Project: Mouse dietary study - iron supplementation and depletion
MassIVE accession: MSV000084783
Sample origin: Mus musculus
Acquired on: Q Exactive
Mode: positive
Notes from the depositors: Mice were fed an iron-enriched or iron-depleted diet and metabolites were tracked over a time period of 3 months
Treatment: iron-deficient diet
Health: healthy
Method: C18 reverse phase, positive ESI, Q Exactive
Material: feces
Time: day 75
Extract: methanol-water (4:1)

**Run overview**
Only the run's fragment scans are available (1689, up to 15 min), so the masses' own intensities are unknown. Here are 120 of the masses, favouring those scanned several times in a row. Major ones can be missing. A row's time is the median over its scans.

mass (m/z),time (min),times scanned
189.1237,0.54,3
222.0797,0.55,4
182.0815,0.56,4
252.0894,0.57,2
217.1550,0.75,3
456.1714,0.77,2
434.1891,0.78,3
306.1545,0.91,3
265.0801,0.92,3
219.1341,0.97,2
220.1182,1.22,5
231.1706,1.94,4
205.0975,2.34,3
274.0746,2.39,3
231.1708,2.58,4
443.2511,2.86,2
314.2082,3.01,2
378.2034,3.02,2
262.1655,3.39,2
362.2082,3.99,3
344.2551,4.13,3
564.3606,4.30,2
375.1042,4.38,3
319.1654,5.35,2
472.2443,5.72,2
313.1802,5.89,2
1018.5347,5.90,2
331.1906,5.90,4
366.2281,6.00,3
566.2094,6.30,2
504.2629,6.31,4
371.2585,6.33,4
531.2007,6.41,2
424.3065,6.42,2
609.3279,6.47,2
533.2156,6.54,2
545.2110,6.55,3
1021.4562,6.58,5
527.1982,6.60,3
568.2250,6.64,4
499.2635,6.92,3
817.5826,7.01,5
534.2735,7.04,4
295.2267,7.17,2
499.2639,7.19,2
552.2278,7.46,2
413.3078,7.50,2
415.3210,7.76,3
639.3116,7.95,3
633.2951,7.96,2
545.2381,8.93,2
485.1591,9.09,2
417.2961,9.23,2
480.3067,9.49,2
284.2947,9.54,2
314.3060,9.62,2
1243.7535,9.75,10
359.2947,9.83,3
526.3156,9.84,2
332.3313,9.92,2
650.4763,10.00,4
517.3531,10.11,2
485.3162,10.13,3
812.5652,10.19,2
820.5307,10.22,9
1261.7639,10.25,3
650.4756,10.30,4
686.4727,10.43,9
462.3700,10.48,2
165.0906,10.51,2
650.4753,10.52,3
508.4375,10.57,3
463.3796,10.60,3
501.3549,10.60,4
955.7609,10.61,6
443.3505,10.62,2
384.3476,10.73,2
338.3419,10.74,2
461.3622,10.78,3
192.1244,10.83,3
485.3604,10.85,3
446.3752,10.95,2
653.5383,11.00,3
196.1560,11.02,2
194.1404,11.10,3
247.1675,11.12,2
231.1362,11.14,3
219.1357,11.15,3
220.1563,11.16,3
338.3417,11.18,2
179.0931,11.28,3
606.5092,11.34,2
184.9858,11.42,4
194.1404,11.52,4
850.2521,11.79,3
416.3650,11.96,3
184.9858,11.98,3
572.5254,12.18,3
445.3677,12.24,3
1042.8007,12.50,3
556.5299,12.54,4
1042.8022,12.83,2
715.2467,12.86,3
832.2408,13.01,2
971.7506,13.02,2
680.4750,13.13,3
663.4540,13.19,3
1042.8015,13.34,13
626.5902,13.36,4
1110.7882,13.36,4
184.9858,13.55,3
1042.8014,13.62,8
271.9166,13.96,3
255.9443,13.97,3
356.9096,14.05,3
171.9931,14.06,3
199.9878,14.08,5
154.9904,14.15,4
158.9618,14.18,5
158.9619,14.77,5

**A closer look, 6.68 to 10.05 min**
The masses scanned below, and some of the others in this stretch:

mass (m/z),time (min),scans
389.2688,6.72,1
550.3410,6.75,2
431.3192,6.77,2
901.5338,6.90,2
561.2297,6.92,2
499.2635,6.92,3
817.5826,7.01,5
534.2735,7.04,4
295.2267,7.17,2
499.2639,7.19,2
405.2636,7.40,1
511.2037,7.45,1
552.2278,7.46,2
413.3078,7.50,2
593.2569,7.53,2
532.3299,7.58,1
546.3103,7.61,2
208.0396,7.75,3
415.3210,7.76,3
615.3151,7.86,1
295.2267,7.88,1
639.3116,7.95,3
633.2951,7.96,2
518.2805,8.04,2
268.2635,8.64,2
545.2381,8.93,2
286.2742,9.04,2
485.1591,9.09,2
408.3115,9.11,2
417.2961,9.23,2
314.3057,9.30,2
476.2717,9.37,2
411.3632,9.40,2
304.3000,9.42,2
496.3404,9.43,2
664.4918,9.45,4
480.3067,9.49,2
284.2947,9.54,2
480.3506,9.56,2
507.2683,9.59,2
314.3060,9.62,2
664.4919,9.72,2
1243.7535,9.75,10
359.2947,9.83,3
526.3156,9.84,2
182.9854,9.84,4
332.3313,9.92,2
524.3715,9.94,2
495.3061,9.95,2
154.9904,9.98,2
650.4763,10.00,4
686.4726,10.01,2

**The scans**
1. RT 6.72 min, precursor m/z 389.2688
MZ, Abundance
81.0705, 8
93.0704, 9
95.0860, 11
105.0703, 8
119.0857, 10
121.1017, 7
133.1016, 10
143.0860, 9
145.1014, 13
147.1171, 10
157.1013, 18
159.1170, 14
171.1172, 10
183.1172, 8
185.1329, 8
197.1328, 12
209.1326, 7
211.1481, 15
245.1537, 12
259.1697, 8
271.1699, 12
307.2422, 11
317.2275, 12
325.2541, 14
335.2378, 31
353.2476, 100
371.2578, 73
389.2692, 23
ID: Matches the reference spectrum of 3alpha,6beta,7beta,12alpha-Tetrahydroxy-5beta-cholan-24-oic Acid. Formula C24H40O6, ion [M+H-2H2O]+, structure CC(CCC(=O)O)C1CCC2C3C(O)C(O)C4CC(O)CCC4(C)C3CC(O)C12C. Regioisomers cannot be ruled out by MS2.
Peaks:
- 95.0860 = C7H11+
- 119.0857 = C9H11+
- 133.1016 = C10H13+
- 143.0860 = C11H11+
- 145.1014 = C11H13+
- 147.1171 = C11H15+
- 157.1013 = C12H13+
- 159.1170 = C12H15+
- 171.1172 = C13H15+
- 183.1172 = C14H15+
- 185.1329 = C14H17+
- 197.1328 = C15H17+
- 209.1326 = C16H17+
- 211.1481 = C16H19+
- 245.1537 = C16H21O2+
- 259.1697 = C17H23O2+
- 271.1699 = C18H23O2+
- 307.2422 = C23H31+
- 317.2275 = C24H29+
- 335.2378 = C24H31O+
- 353.2476 = C24H33O2+
- 371.2578 = C24H35O3+
- 389.2692 = precursor

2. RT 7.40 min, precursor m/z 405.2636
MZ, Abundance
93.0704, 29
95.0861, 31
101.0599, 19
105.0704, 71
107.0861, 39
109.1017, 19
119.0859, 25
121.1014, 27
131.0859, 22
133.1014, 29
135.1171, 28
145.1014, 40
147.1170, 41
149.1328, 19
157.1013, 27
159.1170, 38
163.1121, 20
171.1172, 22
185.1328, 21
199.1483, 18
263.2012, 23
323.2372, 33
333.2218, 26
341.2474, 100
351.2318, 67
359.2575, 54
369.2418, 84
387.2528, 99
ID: Ion C24H37O5+, likely [M+H]+ of C24H36O5; structure open.
Candidates for C24H36O5 [M+H]+, with the chance of each:
- 0.05 6,7-diketolithocholic acid, CC(CCC(=O)O)C1CCC2C3C(=O)C(=O)C4CC(O)CCC4(C)C3CCC12C
- 0.04 CC(CCC(=O)O)C1CCC2C3CCC4CC(O)C(=O)C(=O)C4(C)C3CCC12C
- 0.04 2beta,3beta-Dihydroxy-6-oxo-5alpha-chol-7-en-24-oic acid, CC(CCC(=O)O)C1CCC2C3=CC(=O)C4CC(O)C(O)CC4(C)C3CCC21C
- 0.87 something else
Peaks:
- 93.0704 = C7H9+
- 95.0861 = C7H11+
- 101.0599 = C5H9O2+
- 105.0704 = C8H9+
- 107.0861 = C8H11+
- 109.1017 = C8H13+
- 119.0859 = C9H11+
- 121.1014 = C9H13+
- 131.0859 = C10H11+
- 133.1014 = C10H13+
- 135.1171 = C10H15+
- 145.1014 = C11H13+
- 147.1170 = C11H15+
- 149.1328 = C11H17+
- 157.1013 = C12H13+
- 159.1170 = C12H15+
- 163.1121 = C11H15O+
- 171.1172 = C13H15+
- 185.1328 = C14H17+
- 199.1483 = C15H19+
- 263.2012 = C17H27O2+
- 323.2372 = C23H31O+
- 333.2218 = C24H29O+
- 341.2474 = C23H33O2+
- 351.2318 = C24H31O2+
- 387.2528 = C24H35O4+

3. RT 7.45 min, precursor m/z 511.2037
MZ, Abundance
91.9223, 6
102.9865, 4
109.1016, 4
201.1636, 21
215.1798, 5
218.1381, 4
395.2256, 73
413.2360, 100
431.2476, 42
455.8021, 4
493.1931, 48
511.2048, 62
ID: Losses from the precursor: H2O to 493.1931, SO3 to 431.2476. Formula candidates: C25H36ClN2O5S+ 0.10. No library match.

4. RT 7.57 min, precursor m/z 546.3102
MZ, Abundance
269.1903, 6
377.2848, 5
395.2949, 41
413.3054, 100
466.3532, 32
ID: Ion formula probably C27H48NO8S+.

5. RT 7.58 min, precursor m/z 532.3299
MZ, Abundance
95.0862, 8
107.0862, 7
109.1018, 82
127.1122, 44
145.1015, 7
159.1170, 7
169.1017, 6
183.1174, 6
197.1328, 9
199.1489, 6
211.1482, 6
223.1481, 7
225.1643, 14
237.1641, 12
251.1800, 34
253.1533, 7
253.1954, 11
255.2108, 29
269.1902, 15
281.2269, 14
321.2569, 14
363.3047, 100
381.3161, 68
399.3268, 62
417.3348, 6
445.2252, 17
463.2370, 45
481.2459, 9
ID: Ion formula probably C27H50NO7S+.

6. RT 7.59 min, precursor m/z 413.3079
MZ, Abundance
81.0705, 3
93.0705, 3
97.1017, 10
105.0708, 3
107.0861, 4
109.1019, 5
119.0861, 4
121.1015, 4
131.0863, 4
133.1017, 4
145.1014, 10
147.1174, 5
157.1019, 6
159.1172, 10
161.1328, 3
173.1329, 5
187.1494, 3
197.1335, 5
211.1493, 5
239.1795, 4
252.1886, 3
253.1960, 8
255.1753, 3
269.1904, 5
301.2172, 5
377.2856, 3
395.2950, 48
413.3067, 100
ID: Ion C27H41O3+, likely [M+H-2H2O]+ of C27H44O5; structure open.
Peaks:
- 81.0705 = C6H9+
- 93.0705 = C7H9+
- 97.1017 = C7H13+
- 105.0708 = C8H9+
- 107.0861 = C8H11+
- 109.1019 = C8H13+
- 119.0861 = C9H11+
- 121.1015 = C9H13+
- 131.0863 = C10H11+
- 133.1017 = C10H13+
- 145.1014 = C11H13+
- 147.1174 = C11H15+
- 157.1019 = C12H13+
- 159.1172 = C12H15+
- 161.1328 = C12H17+
- 173.1329 = C13H17+
- 187.1494 = C14H19+
- 197.1335 = C15H17+
- 211.1493 = C16H19+
- 239.1795 = C18H23+
- 253.1960 = C19H25+
- 255.1753 = C18H23O+
- 269.1904 = C19H25O+
- 301.2172 = C20H29O2+
- 377.2856 = C27H37O+
- 395.2950 = C27H39O2+
- 413.3067 = precursor

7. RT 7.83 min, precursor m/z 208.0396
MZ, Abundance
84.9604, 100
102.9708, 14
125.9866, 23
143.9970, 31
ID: Probably not a sample metabolite as such: calcium adduct ion, CaC7H10N3O2+.

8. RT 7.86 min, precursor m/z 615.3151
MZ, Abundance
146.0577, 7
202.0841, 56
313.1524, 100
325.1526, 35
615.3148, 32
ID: Likely Urobilinogen, CCC1=C(C)C(Cc2[nH]c(Cc3[nH]c(CC4NC(=O)C(C)=C4CC)c(C)c3CCC(=O)O)c(CCC(=O)O)c2C)NC1=O (C33H44N4O6, [M+Na]+). Likely class: Tetrapyrroles and derivatives.
Candidates for C33H44N4O6 [M+Na]+, with the chance of each:
- 0.74 Urobilinogen, CCC1=C(C)C(Cc2[nH]c(Cc3[nH]c(CC4NC(=O)C(C)=C4CC)c(C)c3CCC(=O)O)c(CCC(=O)O)c2C)NC1=O
- 0.08 CCC1=C(C)C(Cc2[nH]c(Cc3[nH]c(CC4NC(=O)C(CC)=C4C)c(C)c3CCC(=O)O)c(CCC(=O)O)c2C)NC1=O
- 0.18 something else
Peaks:
- 146.0577 = C7H9NNaO+
- 202.0841 = C10H13NNaO2+
- 615.3148 = precursor

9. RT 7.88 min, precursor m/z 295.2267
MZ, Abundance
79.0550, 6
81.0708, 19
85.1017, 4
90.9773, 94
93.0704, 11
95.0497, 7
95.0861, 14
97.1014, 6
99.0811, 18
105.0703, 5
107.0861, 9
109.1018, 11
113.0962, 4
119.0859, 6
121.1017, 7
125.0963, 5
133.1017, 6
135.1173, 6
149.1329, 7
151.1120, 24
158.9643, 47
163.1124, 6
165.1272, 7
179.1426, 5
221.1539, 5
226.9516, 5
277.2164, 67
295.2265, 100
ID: Ion formula C18H31O3+; adduct and structure open.
Peaks:
- 79.0550 = C6H7+
- 81.0708 = C6H9+
- 85.1017 = C6H13+
- 93.0704 = C7H9+
- 95.0497 = C6H7O+
- 95.0861 = C7H11+
- 97.1014 = C7H13+
- 99.0811 = C6H11O+
- 105.0703 = C8H9+
- 107.0861 = C8H11+
- 109.1018 = C8H13+
- 113.0962 = C7H13O+
- 119.0859 = C9H11+
- 121.1017 = C9H13+
- 125.0963 = C8H13O+
- 133.1017 = C10H13+
- 135.1173 = C10H15+
- 149.1329 = C11H17+
- 151.1120 = C10H15O+
- 163.1124 = C11H15O+
- 165.1272 = C11H17O+
- 179.1426 = C12H19O+
- 221.1539 = C14H21O2+
- 277.2164 = C18H29O2+
- 295.2265 = precursor

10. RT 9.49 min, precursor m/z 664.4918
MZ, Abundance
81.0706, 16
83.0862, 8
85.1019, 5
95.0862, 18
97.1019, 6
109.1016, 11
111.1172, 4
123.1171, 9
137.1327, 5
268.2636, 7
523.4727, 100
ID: [M+H]+ of PE 30:0, C35H70NO8P (rule-based lipid annotation). Only the total of carbons and double bonds is known.
Peaks:
- 81.0706 = C6H9+
- 83.0862 = C6H11+
- 85.1019 = C6H13+
- 95.0862 = C7H11+
- 97.1019 = C7H13+
- 109.1016 = C8H13+
- 111.1172 = C8H15+
- 123.1171 = C9H15+
- 137.1327 = C10H17+
- 268.2636 = C17H34NO+
- 523.4727 = C33H63O4+

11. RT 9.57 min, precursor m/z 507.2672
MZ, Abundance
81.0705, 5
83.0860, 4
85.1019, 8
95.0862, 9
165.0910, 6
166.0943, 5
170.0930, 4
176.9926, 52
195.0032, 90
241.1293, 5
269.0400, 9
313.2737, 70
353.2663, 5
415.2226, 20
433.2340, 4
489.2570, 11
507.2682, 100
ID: Lipid LPG 16:0 (C22H45O9P, [M+Na]+); chains and positions are not fixed.
Peaks:
- 81.0705 = C6H9+
- 83.0860 = C6H11+
- 85.1019 = C6H13+
- 95.0862 = C7H11+
- 165.0910 = C10H13O2+
- 176.9926 = C3H7NaO5P+
- 195.0032 = C3H9NaO6P+
- 313.2737 = C19H37O3+
- 353.2663 = C19H38NaO4+
- 415.2226 = C19H37NaO6P+
- 433.2340 = C19H39NaO7P+
- 507.2682 = precursor

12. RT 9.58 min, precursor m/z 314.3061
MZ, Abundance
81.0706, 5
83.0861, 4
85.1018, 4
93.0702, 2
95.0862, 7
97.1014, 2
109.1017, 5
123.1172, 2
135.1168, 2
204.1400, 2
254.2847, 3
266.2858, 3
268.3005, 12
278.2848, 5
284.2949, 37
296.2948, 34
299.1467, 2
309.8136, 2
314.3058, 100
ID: Ion formula C19H40NO2+; adduct and structure open.
Candidates for C19H39NO2 [M+H]+, with the chance of each:
- 0.21 2-amino-1-hydroxynonadecan-3-one, CCCCCCCCCCCCCCCCC(=O)C(N)CO
- 0.79 something else
Peaks:
- 81.0706 = C6H9+
- 83.0861 = C6H11+
- 85.1018 = C6H13+
- 93.0702 = C7H9+
- 95.0862 = C7H11+
- 97.1014 = C7H13+
- 109.1017 = C8H13+
- 123.1172 = C9H15+
- 135.1168 = C10H15+
- 254.2847 = C17H36N+
- 266.2858 = C18H36N+
- 268.3005 = C18H38N+
- 278.2848 = C19H36N+
- 284.2949 = C18H38NO+
- 296.2948 = C19H38NO+
- 314.3058 = precursor

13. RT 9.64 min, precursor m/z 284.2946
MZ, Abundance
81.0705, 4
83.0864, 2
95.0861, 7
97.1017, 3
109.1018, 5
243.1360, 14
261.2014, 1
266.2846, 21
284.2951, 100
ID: Ion C18H38NO+, likely [M+H]+ of C18H37NO; structure open.
Candidates for C18H37NO [M+H]+, with the chance of each:
- 0.06 1-aminooctadecan-2-one, CCCCCCCCCCCCCCCCC(=O)CN
- 0.04 1-deoxy-3-dehydrosphinganine, CCCCCCCCCCCCCCCC(=O)C(C)N
- 0.90 something else
Peaks:
- 81.0705 = C6H9+
- 83.0864 = C6H11+
- 95.0861 = C7H11+
- 97.1017 = C7H13+
- 109.1018 = C8H13+
- 266.2846 = C18H36N+
- 284.2951 = precursor

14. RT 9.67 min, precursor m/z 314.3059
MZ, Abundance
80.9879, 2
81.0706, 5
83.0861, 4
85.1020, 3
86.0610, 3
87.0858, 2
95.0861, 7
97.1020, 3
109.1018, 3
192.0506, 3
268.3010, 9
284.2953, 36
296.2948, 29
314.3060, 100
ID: Ion formula C19H40NO2+; adduct and structure open.
Candidates for C19H39NO2 [M+H]+, with the chance of each:
- 0.21 2-amino-1-hydroxynonadecan-3-one, CCCCCCCCCCCCCCCCC(=O)C(N)CO
- 0.79 something else
Peaks:
- 81.0706 = C6H9+
- 83.0861 = C6H11+
- 85.1020 = C6H13+
- 86.0610 = C4H8NO+
- 95.0861 = C7H11+
- 97.1020 = C7H13+
- 109.1018 = C8H13+
- 268.3010 = C18H38N+
- 284.2953 = C18H38NO+
- 296.2948 = C19H38NO+
- 314.3060 = precursor

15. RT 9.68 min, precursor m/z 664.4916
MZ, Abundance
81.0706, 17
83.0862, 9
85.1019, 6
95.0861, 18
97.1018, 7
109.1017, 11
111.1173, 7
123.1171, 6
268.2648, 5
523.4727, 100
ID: [M+H]+ of PE 30:0, C35H70NO8P (rule-based lipid annotation).
Peaks:
- 81.0706 = C6H9+
- 83.0862 = C6H11+
- 85.1019 = C6H13+
- 95.0861 = C7H11+
- 97.1018 = C7H13+
- 109.1017 = C8H13+
- 111.1173 = C8H15+
- 123.1171 = C9H15+
- 268.2648 = C17H34NO+
- 523.4727 = C33H63O4+

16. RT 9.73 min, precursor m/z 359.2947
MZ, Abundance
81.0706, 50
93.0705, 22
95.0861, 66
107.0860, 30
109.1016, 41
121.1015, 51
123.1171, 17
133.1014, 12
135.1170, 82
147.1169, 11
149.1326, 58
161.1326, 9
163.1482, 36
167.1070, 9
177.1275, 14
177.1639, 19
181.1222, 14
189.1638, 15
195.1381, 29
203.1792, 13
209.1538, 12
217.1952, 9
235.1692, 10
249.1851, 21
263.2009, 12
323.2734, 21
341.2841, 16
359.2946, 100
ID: Lithocholic acid, C24H40O3, [M+H-H2O]+, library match (level 2). SMILES CC(CCC(=O)O)C1CCC2C3CCC4CC(O)CCC4(C)C3CCC12C A positional isomer or stereoisomer could give the same spectrum.
Peaks:
- 81.0706 = C6H9+
- 93.0705 = C7H9+
- 95.0861 = C7H11+
- 107.0860 = C8H11+
- 109.1016 = C8H13+
- 121.1015 = C9H13+
- 123.1171 = C9H15+
- 133.1014 = C10H13+
- 135.1170 = C10H15+
- 147.1169 = C11H15+
- 149.1326 = C11H17+
- 161.1326 = C12H17+
- 163.1482 = C12H19+
- 167.1070 = C10H15O2+
- 177.1275 = C12H17O+
- 177.1639 = C13H21+
- 181.1222 = C11H17O2+
- 189.1638 = C14H21+
- 195.1381 = C12H19O2+
- 203.1792 = C15H23+
- 209.1538 = C13H21O2+
- 217.1952 = C16H25+
- 235.1692 = C15H23O2+
- 249.1851 = C16H25O2+
- 263.2009 = C17H27O2+
- 323.2734 = C24H35+
- 341.2841 = C24H37O+
- 359.2946 = precursor

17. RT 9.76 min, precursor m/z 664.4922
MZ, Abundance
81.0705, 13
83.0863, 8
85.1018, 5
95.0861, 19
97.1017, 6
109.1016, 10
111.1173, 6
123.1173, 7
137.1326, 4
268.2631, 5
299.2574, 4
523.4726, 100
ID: phosphatidylethanolamine; PE 30:0; C35H70NO8P; [M+H]+. Only the total of carbons and double bonds is known.
Peaks:
- 81.0705 = C6H9+
- 83.0863 = C6H11+
- 85.1018 = C6H13+
- 95.0861 = C7H11+
- 97.1017 = C7H13+
- 109.1016 = C8H13+
- 111.1173 = C8H15+
- 123.1173 = C9H15+
- 137.1326 = C10H17+
- 268.2631 = C17H34NO+
- 523.4726 = C33H63O4+

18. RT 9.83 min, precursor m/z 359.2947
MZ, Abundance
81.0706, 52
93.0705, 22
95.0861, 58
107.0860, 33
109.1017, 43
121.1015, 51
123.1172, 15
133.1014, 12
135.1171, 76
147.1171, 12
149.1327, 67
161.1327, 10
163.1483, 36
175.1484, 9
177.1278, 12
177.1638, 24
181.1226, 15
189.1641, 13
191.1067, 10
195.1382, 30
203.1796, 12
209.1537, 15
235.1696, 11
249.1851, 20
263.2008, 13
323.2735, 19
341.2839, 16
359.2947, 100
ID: Neutral formula C24H40O3 ([M+H-H2O]+); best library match Lithocholic acid, SMILES CC(CCC(=O)O)C1CCC2C3CCC4CC(O)CCC4(C)C3CCC12C.
Peaks:
- 81.0706 = C6H9+
- 93.0705 = C7H9+
- 95.0861 = C7H11+
- 107.0860 = C8H11+
- 109.1017 = C8H13+
- 121.1015 = C9H13+
- 123.1172 = C9H15+
- 133.1014 = C10H13+
- 135.1171 = C10H15+
- 147.1171 = C11H15+
- 149.1327 = C11H17+
- 161.1327 = C12H17+
- 163.1483 = C12H19+
- 175.1484 = C13H19+
- 177.1278 = C12H17O+
- 177.1638 = C13H21+
- 181.1226 = C11H17O2+
- 189.1641 = C14H21+
- 195.1382 = C12H19O2+
- 203.1796 = C15H23+
- 209.1537 = C13H21O2+
- 235.1696 = C15H23O2+
- 249.1851 = C16H25O2+
- 263.2008 = C17H27O2+
- 323.2735 = C24H35+
- 341.2839 = C24H37O+
- 359.2947 = precursor

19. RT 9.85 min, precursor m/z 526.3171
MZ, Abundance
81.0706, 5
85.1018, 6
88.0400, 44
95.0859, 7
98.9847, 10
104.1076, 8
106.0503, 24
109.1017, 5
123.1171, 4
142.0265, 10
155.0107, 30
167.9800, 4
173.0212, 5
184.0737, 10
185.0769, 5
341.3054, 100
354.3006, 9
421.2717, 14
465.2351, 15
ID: Level 3: C24H48NO9P | [M+H]+ | LPS 18:0 or isomer.
Peaks:
- 95.0859 = C7H11+
- 98.9847 = H4O4P+
- 104.1076 = C5H14NO+
- 106.0503 = C3H8NO3+
- 109.1017 = C8H13+
- 123.1171 = C9H15+
- 155.0107 = C3H8O5P+
- 173.0212 = C3H10O6P+
- 184.0737 = C5H15NO4P+
- 341.3054 = C21H41O3+
- 354.3006 = C21H40NO3+
- 421.2717 = C21H42O6P+

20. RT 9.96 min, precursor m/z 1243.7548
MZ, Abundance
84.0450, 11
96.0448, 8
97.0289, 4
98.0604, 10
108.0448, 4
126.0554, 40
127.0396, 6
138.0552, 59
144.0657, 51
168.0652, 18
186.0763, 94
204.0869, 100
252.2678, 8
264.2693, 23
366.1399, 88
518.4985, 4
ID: Tentatively iGb4Cer t18:0/16:1, CCCCCCC=CCCCCCCCC(=O)NC(COC1OC(CO)C(OC2OC(CO)C(O)C(OC3OC(CO)C(O)C(OC4OC(CO)C(O)C(O)C4NC(C)=O)C3O)C2O)C(O)C1O)C(O)C(O)CCCCCCCCCCCCCC or a related isomer (C60H110N2O24, [M+H]+).
Peaks:
- 84.0450 = C4H6NO+
- 96.0448 = C5H6NO+
- 97.0289 = C5H5O2+
- 98.0604 = C5H8NO+
- 108.0448 = C6H6NO+
- 126.0554 = C6H8NO2+
- 127.0396 = C6H7O3+
- 138.0552 = C7H8NO2+
- 144.0657 = C6H10NO3+
- 168.0652 = C8H10NO3+
- 186.0763 = C8H12NO4+
- 204.0869 = C8H14NO5+
- 264.2693 = C18H34N+
- 366.1399 = C14H24NO10+

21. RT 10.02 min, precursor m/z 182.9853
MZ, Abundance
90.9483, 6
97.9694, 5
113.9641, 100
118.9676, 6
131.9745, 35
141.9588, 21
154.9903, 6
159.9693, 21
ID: Likely inorganic or metal-containing ion.

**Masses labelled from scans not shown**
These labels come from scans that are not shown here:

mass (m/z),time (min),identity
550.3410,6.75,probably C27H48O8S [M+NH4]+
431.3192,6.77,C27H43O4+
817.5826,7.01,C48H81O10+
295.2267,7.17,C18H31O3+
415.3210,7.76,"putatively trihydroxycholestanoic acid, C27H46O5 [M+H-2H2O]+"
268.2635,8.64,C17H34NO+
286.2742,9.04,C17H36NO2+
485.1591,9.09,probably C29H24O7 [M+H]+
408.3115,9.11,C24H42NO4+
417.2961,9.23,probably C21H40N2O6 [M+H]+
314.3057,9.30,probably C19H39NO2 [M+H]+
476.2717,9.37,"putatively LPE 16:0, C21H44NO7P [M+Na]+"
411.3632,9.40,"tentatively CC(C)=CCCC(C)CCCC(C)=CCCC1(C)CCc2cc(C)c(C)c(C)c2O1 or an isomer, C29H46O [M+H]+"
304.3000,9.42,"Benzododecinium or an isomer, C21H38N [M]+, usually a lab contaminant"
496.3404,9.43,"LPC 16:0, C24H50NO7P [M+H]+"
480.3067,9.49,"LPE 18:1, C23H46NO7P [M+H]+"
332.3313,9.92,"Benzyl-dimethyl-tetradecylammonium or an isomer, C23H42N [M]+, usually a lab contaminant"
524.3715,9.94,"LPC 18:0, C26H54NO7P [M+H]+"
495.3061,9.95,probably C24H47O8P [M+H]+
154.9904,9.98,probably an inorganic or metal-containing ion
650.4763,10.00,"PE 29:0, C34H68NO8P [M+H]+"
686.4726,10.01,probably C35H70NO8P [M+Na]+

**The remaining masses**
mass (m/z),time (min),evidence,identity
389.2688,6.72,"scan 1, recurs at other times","putatively 3alpha,6beta,7beta,12alpha-Tetrahydroxy-5beta-cholan-24-oic Acid, C24H40O6 [M+H-2H2O]+ (perhaps background, or a peak's tail)"
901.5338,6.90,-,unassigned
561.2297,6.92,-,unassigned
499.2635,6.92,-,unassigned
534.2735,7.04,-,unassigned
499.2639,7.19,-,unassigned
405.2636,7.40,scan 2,probably C24H36O5 [M+H]+
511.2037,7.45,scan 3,unassigned
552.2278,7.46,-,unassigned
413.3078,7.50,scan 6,probably C27H44O5 [M+H-2H2O]+
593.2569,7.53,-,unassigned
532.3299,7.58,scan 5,tentatively C27H50NO7S+
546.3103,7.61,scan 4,tentatively C27H48NO8S+
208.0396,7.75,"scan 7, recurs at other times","probably a calcium adduct ion (perhaps background, or a peak's tail)"
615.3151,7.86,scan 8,"likely Urobilinogen, C33H44N4O6 [M+Na]+"
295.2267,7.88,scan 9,C18H31O3+
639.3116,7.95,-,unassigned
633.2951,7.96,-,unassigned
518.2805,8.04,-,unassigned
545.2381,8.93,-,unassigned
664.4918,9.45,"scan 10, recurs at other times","PE 30:0, C35H70NO8P [M+H]+ (perhaps background, or a peak's tail)"
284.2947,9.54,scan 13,probably C18H37NO [M+H]+
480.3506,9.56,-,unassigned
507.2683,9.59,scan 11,"LPG 16:0, C22H45O9P [M+Na]+"
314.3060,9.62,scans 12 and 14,C19H40NO2+
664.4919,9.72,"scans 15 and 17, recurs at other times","PE 30:0, C35H70NO8P [M+H]+ (perhaps background, or a peak's tail)"
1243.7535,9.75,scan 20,"tentatively iGb4Cer t18:0/16:1 or an isomer, C60H110N2O24 [M+H]+"
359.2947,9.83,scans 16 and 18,"putatively Lithocholic acid, C24H40O3 [M+H-H2O]+"
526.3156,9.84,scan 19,"tentatively LPS 18:0 or an isomer, C24H48NO9P [M+H]+"
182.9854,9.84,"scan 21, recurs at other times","probably an inorganic or metal-containing ion (perhaps background, or a peak's tail)"